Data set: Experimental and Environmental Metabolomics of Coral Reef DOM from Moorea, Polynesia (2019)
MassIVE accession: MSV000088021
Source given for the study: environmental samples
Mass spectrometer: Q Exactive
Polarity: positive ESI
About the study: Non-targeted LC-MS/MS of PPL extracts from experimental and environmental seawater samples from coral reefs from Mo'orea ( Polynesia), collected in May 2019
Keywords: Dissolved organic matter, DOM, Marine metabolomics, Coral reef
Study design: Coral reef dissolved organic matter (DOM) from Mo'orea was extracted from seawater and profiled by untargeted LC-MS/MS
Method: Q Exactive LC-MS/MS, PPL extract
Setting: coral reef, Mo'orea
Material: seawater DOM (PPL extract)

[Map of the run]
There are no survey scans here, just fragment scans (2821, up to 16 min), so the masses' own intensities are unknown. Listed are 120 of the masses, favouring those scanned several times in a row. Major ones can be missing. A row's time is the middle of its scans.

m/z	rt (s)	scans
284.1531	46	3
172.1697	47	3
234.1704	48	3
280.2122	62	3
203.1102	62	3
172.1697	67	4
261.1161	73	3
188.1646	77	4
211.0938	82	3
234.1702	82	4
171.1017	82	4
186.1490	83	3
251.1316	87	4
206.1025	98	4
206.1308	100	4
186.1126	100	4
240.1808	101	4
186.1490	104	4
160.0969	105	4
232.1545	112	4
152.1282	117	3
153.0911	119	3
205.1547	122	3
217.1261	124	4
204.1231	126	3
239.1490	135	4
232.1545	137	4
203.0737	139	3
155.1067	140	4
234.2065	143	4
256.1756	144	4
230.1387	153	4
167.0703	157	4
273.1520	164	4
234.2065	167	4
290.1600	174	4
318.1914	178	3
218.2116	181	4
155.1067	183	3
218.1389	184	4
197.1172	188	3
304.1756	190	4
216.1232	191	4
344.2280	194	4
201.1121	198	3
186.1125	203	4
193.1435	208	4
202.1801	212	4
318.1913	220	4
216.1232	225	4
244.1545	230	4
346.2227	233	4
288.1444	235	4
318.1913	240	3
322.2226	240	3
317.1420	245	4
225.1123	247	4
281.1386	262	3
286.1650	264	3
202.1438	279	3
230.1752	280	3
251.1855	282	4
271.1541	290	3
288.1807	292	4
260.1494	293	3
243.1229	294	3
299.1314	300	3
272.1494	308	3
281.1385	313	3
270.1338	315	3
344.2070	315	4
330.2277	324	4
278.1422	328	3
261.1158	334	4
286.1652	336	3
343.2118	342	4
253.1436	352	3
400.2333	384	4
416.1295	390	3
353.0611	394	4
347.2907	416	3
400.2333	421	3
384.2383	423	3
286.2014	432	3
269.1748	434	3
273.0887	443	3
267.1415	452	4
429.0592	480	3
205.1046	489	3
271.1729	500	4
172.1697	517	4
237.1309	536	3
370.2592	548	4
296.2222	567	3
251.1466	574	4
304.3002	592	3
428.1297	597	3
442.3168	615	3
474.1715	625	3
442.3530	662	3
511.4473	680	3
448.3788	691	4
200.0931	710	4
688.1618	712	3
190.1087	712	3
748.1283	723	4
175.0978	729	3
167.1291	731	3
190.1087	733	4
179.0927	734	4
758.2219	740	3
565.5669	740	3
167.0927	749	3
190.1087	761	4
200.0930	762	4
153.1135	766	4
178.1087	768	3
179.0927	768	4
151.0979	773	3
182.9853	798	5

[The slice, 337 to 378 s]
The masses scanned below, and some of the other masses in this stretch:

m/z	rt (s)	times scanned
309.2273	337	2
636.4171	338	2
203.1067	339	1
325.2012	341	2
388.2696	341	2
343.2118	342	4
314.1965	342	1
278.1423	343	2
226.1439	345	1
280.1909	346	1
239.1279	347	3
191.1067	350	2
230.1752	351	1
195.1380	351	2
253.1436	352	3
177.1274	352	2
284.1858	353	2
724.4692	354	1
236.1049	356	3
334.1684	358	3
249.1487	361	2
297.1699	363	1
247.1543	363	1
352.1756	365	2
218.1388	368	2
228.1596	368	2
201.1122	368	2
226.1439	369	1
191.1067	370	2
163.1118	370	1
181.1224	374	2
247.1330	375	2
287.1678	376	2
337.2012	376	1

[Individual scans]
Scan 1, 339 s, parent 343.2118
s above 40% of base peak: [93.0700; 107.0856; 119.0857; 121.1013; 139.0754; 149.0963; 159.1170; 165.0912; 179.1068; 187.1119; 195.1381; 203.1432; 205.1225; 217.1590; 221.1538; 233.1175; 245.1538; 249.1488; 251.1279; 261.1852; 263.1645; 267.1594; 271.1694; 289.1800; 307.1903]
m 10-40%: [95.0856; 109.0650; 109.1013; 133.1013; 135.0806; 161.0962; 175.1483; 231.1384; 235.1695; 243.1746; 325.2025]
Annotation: Ion C18H31O6+, likely [M+H]+ of C18H30O6; structure open. Estimated probability 0.91.
Peak assignments:
  93.0700 C7H9+
  95.0856 C7H11+
  107.0856 C8H11+
  109.0650 C7H9O+
  109.1013 C8H13+
  119.0857 C9H11+
  139.0754 C8H11O2+
  159.1170 C12H15+
  161.0962 C11H13O+
  165.0912 C10H13O2+
  175.1483 C13H19+
  179.1068 C11H15O2+
  187.1119 C13H15O+
  195.1381 C12H19O2+
  217.1590 C15H21O+
  221.1538 C14H21O2+
  231.1384 C15H19O2+
  235.1695 C15H23O2+
  243.1746 C17H23O+
  245.1538 C16H21O2+
  249.1488 C15H21O3+
  261.1852 C17H25O2+
  263.1645 C16H23O3+
  267.1594 C15H23O4+ (loss of C3H8O2)
  271.1694 C18H23O2+
  289.1800 C18H25O3+ (loss of 3 H2O)
  307.1903 C18H27O4+ (loss of 2 H2O)

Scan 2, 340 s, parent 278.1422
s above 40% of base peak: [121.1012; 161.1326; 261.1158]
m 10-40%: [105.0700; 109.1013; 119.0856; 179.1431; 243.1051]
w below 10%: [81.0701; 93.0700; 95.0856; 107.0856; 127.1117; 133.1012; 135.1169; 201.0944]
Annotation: Ion C12H24NO4S+, likely [M+NH4]+ of C12H20O4S; structure open. Estimated probability 0.87.
Peak assignments:
  81.0701 C6H9+
  93.0700 C7H9+
  105.0700 C8H9+
  109.1013 C8H13+
  119.0856 C9H11+
  127.1117 C8H15O+
  135.1169 C10H15+
  179.1431 C12H19O+
  201.0944 C10H17O2S+ (loss of C2H7NO2)
  243.1051 C12H19O3S+ (loss of H2O + NH3)
  261.1158 C12H21O4S+ (loss of NH3)

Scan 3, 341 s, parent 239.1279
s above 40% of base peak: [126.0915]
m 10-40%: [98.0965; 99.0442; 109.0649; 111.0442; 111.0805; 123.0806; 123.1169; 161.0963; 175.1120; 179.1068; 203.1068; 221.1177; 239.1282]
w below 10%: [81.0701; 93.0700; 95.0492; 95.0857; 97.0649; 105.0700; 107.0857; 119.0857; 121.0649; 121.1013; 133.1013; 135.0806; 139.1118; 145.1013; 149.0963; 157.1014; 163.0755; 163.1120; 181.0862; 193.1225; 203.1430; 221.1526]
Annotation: Ion formula C13H19O4+; adduct and structure open. Estimated probability 1.00.
Peak assignments:
  81.0701 C6H9+
  93.0700 C7H9+
  95.0492 C6H7O+
  95.0857 C7H11+
  97.0649 C6H9O+
  99.0442 C5H7O2+
  105.0700 C8H9+
  107.0857 C8H11+
  109.0649 C7H9O+
  111.0442 C6H7O2+
  111.0805 C7H11O+
  119.0857 C9H11+
  121.0649 C8H9O+
  123.1169 C9H15+
  139.1118 C9H15O+
  145.1013 C11H13+ (loss of C2H6O4)
  157.1014 C12H13+
  161.0963 C11H13O+ (loss of C2H6O3)
  163.0755 C10H11O2+ (loss of C3H8O2)
  163.1120 C11H15O+ (loss of C2H4O3)
  175.1120 C12H15O+ (loss of CH2O2 + H2O)
  179.1068 C11H15O2+ (loss of C2H4O2)
  181.0862 C10H13O3+ (loss of C3H6O)
  193.1225 C12H17O2+ (loss of CH2O2)
  203.1068 C13H15O2+ (loss of 2 H2O)
  221.1177 C13H17O3+ (loss of H2O)
  239.1282 C13H19O4+ precursor

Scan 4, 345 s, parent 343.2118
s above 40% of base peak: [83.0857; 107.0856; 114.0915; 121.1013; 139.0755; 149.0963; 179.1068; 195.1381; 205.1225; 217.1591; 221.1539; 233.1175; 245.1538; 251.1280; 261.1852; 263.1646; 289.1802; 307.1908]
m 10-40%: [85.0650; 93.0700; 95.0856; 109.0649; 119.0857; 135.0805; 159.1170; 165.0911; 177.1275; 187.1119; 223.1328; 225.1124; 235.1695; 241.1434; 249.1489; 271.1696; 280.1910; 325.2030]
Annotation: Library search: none. No formula scored well. Losses from the precursor: 2 H2O to 307.1908, 3 H2O to 289.1802. Fragments with one fitting formula: 165.0911 C10H13O2+, 139.0755 C8H11O2+, 119.0857 C9H11+, 114.0915 C6H12NO+, 109.0649 C7H9O+, 107.0856 C8H11+, 95.0856 C7H11+, 93.0700 C7H9+, 85.0650 C5H9O+, 83.0857 C6H11+.

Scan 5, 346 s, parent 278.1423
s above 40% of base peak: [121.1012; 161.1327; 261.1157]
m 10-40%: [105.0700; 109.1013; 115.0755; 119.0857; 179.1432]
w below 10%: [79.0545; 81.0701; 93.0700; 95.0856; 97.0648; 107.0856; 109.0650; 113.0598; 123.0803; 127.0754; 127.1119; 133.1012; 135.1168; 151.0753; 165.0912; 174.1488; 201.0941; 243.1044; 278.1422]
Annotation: Ion C12H24NO4S+, likely [M+NH4]+ of C12H20O4S; structure open. Estimated probability 0.87.
Peak assignments:
  81.0701 C6H9+
  93.0700 C7H9+
  95.0856 C7H11+
  105.0700 C8H9+
  107.0856 C8H11+
  109.1013 C8H13+
  115.0755 C6H11O2+
  119.0857 C9H11+
  127.0754 C7H11O2+
  135.1168 C10H15+
  179.1432 C12H19O+
  243.1044 C12H19O3S+ (loss of H2O + NH3)
  261.1157 C12H21O4S+ (loss of NH3)
  278.1422 C12H24NO4S+ precursor

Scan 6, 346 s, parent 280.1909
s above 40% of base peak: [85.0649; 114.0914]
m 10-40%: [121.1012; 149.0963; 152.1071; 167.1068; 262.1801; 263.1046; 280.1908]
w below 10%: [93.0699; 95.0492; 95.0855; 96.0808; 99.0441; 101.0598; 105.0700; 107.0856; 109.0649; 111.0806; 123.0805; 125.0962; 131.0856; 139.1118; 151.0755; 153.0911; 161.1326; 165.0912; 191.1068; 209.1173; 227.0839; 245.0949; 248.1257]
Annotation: Ion formula C16H26NO3+; adduct and structure open. Estimated probability 0.99.
Peak assignments:
  85.0649 C5H9O+
  93.0699 C7H9+
  95.0492 C6H7O+
  95.0855 C7H11+
  96.0808 C6H10N+
  107.0856 C8H11+
  109.0649 C7H9O+
  114.0914 C6H12NO+
  125.0962 C8H13O+
  131.0856 C10H11+
  139.1118 C9H15O+
  151.0755 C9H11O2+
  152.1071 C9H14NO+
  153.0911 C9H13O2+
  167.1068 C10H15O2+
  209.1173 C12H17O3+ (loss of C4H9N)
  262.1801 C16H24NO2+ (loss of H2O)
  280.1908 C16H26NO3+ precursor

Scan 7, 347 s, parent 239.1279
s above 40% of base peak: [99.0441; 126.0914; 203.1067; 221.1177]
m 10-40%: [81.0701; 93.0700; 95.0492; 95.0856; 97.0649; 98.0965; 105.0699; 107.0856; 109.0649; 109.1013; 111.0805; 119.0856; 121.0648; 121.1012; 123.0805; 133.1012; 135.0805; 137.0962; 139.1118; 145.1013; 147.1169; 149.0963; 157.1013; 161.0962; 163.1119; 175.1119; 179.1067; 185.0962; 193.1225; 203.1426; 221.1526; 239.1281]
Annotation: Ion formula C13H19O4+; adduct and structure open. Estimated probability 1.00.
Peak assignments:
  81.0701 C6H9+
  93.0700 C7H9+
  95.0492 C6H7O+
  95.0856 C7H11+
  97.0649 C6H9O+
  99.0441 C5H7O2+
  105.0699 C8H9+
  107.0856 C8H11+
  109.0649 C7H9O+
  109.1013 C8H13+
  111.0805 C7H11O+
  119.0856 C9H11+
  121.0648 C8H9O+
  137.0962 C9H13O+
  139.1118 C9H15O+
  145.1013 C11H13+ (loss of C2H6O4)
  147.1169 C11H15+ (loss of C2H4O4)
  157.1013 C12H13+
  161.0962 C11H13O+ (loss of C2H6O3)
  163.1119 C11H15O+ (loss of C2H4O3)
  175.1119 C12H15O+ (loss of CH2O2 + H2O)
  179.1067 C11H15O2+ (loss of C2H4O2)
  185.0962 C13H13O+ (loss of 3 H2O)
  193.1225 C12H17O2+ (loss of CH2O2)
  203.1067 C13H15O2+ (loss of 2 H2O)
  221.1177 C13H17O3+ (loss of H2O)
  239.1281 C13H19O4+ precursor

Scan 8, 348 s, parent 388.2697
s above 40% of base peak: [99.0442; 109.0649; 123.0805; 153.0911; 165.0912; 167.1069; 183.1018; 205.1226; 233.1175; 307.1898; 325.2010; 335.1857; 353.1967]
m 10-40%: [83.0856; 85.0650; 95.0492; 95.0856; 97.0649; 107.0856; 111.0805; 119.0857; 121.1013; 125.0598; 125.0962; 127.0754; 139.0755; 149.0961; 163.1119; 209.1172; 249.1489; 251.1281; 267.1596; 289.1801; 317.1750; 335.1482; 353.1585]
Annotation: Tentative composition C20H38NO6+. Estimated probability 0.54.
Peak assignments:
  83.0856 C6H11+
  85.0650 C5H9O+
  95.0492 C6H7O+
  95.0856 C7H11+
  97.0649 C6H9O+
  99.0442 C5H7O2+
  107.0856 C8H11+
  109.0649 C7H9O+
  111.0805 C7H11O+
  119.0857 C9H11+
  125.0598 C7H9O2+
  125.0962 C8H13O+
  127.0754 C7H11O2+
  139.0755 C8H11O2+
  153.0911 C9H13O2+
  163.1119 C11H15O+
  165.0912 C10H13O2+
  167.1069 C10H15O2+
  183.1018 C10H15O3+
  205.1226 C13H17O2+
  209.1172 C12H17O3+
  289.1801 C18H25O3+
  307.1898 C18H27O4+
  325.2010 C18H29O5+

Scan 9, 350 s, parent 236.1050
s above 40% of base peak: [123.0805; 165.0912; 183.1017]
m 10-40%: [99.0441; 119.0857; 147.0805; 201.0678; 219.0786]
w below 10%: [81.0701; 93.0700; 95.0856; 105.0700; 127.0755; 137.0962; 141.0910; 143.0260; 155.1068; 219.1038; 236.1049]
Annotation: Ion formula C10H19ClNO3+; adduct and structure open. Estimated probability 0.97.
Peak assignments:
  95.0856 C7H11+
  99.0441 C5H7O2+
  119.0857 C9H11+
  137.0962 C9H13O+
  143.0260 C7H8ClO+
  155.1068 C9H15O2+ (loss of CH4ClNO)
  201.0678 C10H14ClO2+ (loss of H2O + NH3)
  219.0786 C10H16ClO3+ (loss of NH3)
  236.1049 C10H19ClNO3+ precursor

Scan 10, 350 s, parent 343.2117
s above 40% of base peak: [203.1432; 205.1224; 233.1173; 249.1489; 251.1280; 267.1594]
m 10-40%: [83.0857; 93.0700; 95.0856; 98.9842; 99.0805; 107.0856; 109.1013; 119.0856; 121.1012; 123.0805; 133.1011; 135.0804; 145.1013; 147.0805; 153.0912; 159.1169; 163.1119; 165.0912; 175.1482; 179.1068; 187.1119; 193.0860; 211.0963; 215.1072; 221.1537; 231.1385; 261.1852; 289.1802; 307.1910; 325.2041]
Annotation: Tentative composition C18H31O6+. Estimated probability 0.81.
Peak assignments:
  83.0857 C6H11+
  93.0700 C7H9+
  95.0856 C7H11+
  99.0805 C6H11O+
  107.0856 C8H11+
  109.1013 C8H13+
  119.0856 C9H11+
  145.1013 C11H13+
  147.0805 C10H11O+
  153.0912 C9H13O2+
  159.1169 C12H15+
  163.1119 C11H15O+
  165.0912 C10H13O2+
  175.1482 C13H19+
  179.1068 C11H15O2+
  187.1119 C13H15O+
  211.0963 C11H15O4+
  221.1537 C14H21O2+
  231.1385 C15H19O2+
  249.1489 C15H21O3+
  261.1852 C17H25O2+
  267.1594 C15H23O4+ (loss of C3H8O2)
  289.1802 C18H25O3+ (loss of 3 H2O)
  307.1910 C18H27O4+ (loss of 2 H2O)

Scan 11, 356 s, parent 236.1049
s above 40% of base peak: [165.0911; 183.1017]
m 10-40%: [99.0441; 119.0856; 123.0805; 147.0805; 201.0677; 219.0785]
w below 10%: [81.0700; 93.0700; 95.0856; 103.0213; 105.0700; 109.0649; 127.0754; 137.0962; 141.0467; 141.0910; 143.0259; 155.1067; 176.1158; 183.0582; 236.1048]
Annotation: Ion formula C10H19ClNO3+; adduct and structure open. Estimated probability 0.97.
Peak assignments:
  95.0856 C7H11+
  99.0441 C5H7O2+
  105.0700 C8H9+
  119.0856 C9H11+
  155.1067 C9H15O2+ (loss of CH4ClNO)
  201.0677 C10H14ClO2+ (loss of H2O + NH3)
  219.0785 C10H16ClO3+ (loss of NH3)
  236.1048 C10H19ClNO3+ precursor

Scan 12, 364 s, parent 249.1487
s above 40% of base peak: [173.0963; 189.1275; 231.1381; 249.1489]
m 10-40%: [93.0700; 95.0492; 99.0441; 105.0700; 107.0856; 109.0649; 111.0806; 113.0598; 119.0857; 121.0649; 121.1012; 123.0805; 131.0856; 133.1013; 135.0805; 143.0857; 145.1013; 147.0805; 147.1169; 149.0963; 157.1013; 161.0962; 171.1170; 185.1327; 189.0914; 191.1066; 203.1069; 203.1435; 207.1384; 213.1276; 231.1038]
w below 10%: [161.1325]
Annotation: Ion formula C15H21O3+; adduct and structure open. A better scan would help confirm this. Estimated probability 0.98.
Peak assignments:
  93.0700 C7H9+
  95.0492 C6H7O+
  99.0441 C5H7O2+
  105.0700 C8H9+
  107.0856 C8H11+
  109.0649 C7H9O+
  111.0806 C7H11O+
  113.0598 C6H9O2+
  119.0857 C9H11+
  121.0649 C8H9O+
  131.0856 C10H11+
  143.0857 C11H11+
  145.1013 C11H13+
  147.0805 C10H11O+
  147.1169 C11H15+
  157.1013 C12H13+ (loss of C3H8O3)
  161.0962 C11H13O+ (loss of C4H8O2)
  161.1325 C12H17+ (loss of C3H4O3)
  171.1170 C13H15+ (loss of C2H6O3)
  173.0963 C12H13O+ (loss of C3H8O2)
  185.1327 C14H17+ (loss of CH2O2 + H2O)
  189.0914 C12H13O2+ (loss of C3H8O)
  189.1275 C13H17O+ (loss of C2H4O2)
  191.1066 C12H15O2+ (loss of C3H6O)
  203.1069 C13H15O2+ (loss of C2H6O)
  203.1435 C14H19O+ (loss of CH2O2)
  207.1384 C13H19O2+ (loss of C2H2O)
  213.1276 C15H17O+ (loss of 2 H2O)
  231.1381 C15H19O2+ (loss of H2O)
  249.1489 C15H21O3+ precursor

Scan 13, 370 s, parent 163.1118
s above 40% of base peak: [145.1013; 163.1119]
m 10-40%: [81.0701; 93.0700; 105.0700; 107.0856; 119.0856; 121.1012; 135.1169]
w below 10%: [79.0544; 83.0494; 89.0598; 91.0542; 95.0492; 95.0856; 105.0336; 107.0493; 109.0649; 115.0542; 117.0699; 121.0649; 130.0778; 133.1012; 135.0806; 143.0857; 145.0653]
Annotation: Ion formula C11H15O+; adduct and structure open. Estimated probability 1.00.
Peak assignments:
  79.0544 C6H7+ (loss of C5H8O)
  81.0701 C6H9+ (loss of C5H6O)
  91.0542 C7H7+ (loss of C4H8O)
  93.0700 C7H9+ (loss of C4H6O)
  95.0492 C6H7O+ (loss of C5H8)
  105.0336 C7H5O+ (loss of C4H10)
  105.0700 C8H9+ (loss of C3H6O)
  107.0856 C8H11+ (loss of C3H4O)
  117.0699 C9H9+ (loss of C2H6O)
  119.0856 C9H11+ (loss of C2H4O)
  121.0649 C8H9O+ (loss of C3H6)
  130.0778 C10H10+•
  135.1169 C10H15+ (loss of CO)
  145.1013 C11H13+ (loss of H2O)
  163.1119 C11H15O+ precursor

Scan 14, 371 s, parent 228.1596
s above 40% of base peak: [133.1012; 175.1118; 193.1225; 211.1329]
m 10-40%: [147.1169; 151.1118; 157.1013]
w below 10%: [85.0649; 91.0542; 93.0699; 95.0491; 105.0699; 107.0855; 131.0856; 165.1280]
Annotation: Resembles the [M+NH4]+ spectrum of Isolactarorufin (CC1(C)CC2C(C1)C(C)(O)C13CC1(COC3=O)C2O, m/z 284.1856); the precursor differs by -C3H4O. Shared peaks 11, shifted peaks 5. So [M+NH4]+ of C12H18O3. The scaffold is a hypothesis.
Peak assignments:
  91.0542 C7H7+
  93.0699 C7H9+
  95.0491 C6H7O+
  105.0699 C8H9+
  107.0855 C8H11+
  131.0856 C10H11+
  147.1169 C11H15+
  157.1013 C12H13+
  165.1280 C11H17O+ (loss of CH5NO2)
  175.1118 C12H15O+ (loss of 2 H2O + NH3)
  193.1225 C12H17O2+ (loss of H2O + NH3)
  211.1329 C12H19O3+ (loss of NH3)

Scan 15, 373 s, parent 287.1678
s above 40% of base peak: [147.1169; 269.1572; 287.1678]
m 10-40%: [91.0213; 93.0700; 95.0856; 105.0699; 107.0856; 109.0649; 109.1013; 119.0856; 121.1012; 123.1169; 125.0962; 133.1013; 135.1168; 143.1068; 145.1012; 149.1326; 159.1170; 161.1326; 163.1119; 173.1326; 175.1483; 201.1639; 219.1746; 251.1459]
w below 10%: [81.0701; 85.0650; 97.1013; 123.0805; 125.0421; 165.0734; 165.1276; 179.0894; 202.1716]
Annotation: Ion formula C15H27O3S+; adduct and structure open. Estimated probability 0.91.
Peak assignments:
  81.0701 C6H9+
  85.0650 C5H9O+
  91.0213 C3H7OS+
  93.0700 C7H9+
  95.0856 C7H11+
  97.1013 C7H13+
  105.0699 C8H9+
  107.0856 C8H11+
  109.0649 C7H9O+
  109.1013 C8H13+
  119.0856 C9H11+
  123.1169 C9H15+
  125.0421 C7H9S+
  125.0962 C8H13O+
  135.1168 C10H15+
  143.1068 C8H15O2+
  145.1012 C11H13+
  147.1169 C11H15+
  149.1326 C11H17+
  159.1170 C12H15+
  161.1326 C12H17+
  163.1119 C11H15O+
  165.1276 C11H17O+
  173.1326 C13H17+
  175.1483 C13H19+
  201.1639 C15H21+
  219.1746 C15H23O+
  251.1459 C15H23OS+ (loss of 2 H2O)
  269.1572 C15H25O2S+ (loss of H2O)
  287.1678 C15H27O3S+ precursor

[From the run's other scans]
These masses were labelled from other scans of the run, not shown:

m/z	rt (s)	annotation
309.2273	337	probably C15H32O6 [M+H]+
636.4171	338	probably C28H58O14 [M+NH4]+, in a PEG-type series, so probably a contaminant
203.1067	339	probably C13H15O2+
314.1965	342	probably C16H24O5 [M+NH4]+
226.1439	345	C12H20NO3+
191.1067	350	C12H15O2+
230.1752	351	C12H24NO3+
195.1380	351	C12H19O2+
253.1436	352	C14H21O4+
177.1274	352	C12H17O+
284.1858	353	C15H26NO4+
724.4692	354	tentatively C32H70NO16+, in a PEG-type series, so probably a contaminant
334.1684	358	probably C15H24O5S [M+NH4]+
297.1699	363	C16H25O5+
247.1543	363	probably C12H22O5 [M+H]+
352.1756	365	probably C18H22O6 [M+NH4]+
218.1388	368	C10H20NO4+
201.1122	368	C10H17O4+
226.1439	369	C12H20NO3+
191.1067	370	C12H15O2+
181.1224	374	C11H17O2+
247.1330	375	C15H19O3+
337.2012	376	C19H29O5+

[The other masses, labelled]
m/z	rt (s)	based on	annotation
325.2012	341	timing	probably [M+H-H2O]+ of the molecule that gives 343.2118 (C18H30O6)
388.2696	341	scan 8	tentatively C20H38NO6+
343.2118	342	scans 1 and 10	probably C18H30O6 [M+H]+
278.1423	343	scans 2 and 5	probably C12H20O4S [M+NH4]+
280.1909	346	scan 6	C16H26NO3+
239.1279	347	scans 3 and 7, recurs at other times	C13H19O4+ (perhaps background, or a peak's tail)
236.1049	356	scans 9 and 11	C10H19ClNO3+
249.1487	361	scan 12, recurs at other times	probably C15H21O3+ (perhaps background, or a peak's tail)
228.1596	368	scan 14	probably C12H18O3 [M+NH4]+
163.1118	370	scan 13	C11H15O+
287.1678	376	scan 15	C15H27O3S+

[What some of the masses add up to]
- At 342 s, 2 masses probably come from one molecule, C18H30O6: 343.2118 [M+H]+ and 325.2012 [M+H-H2O]+.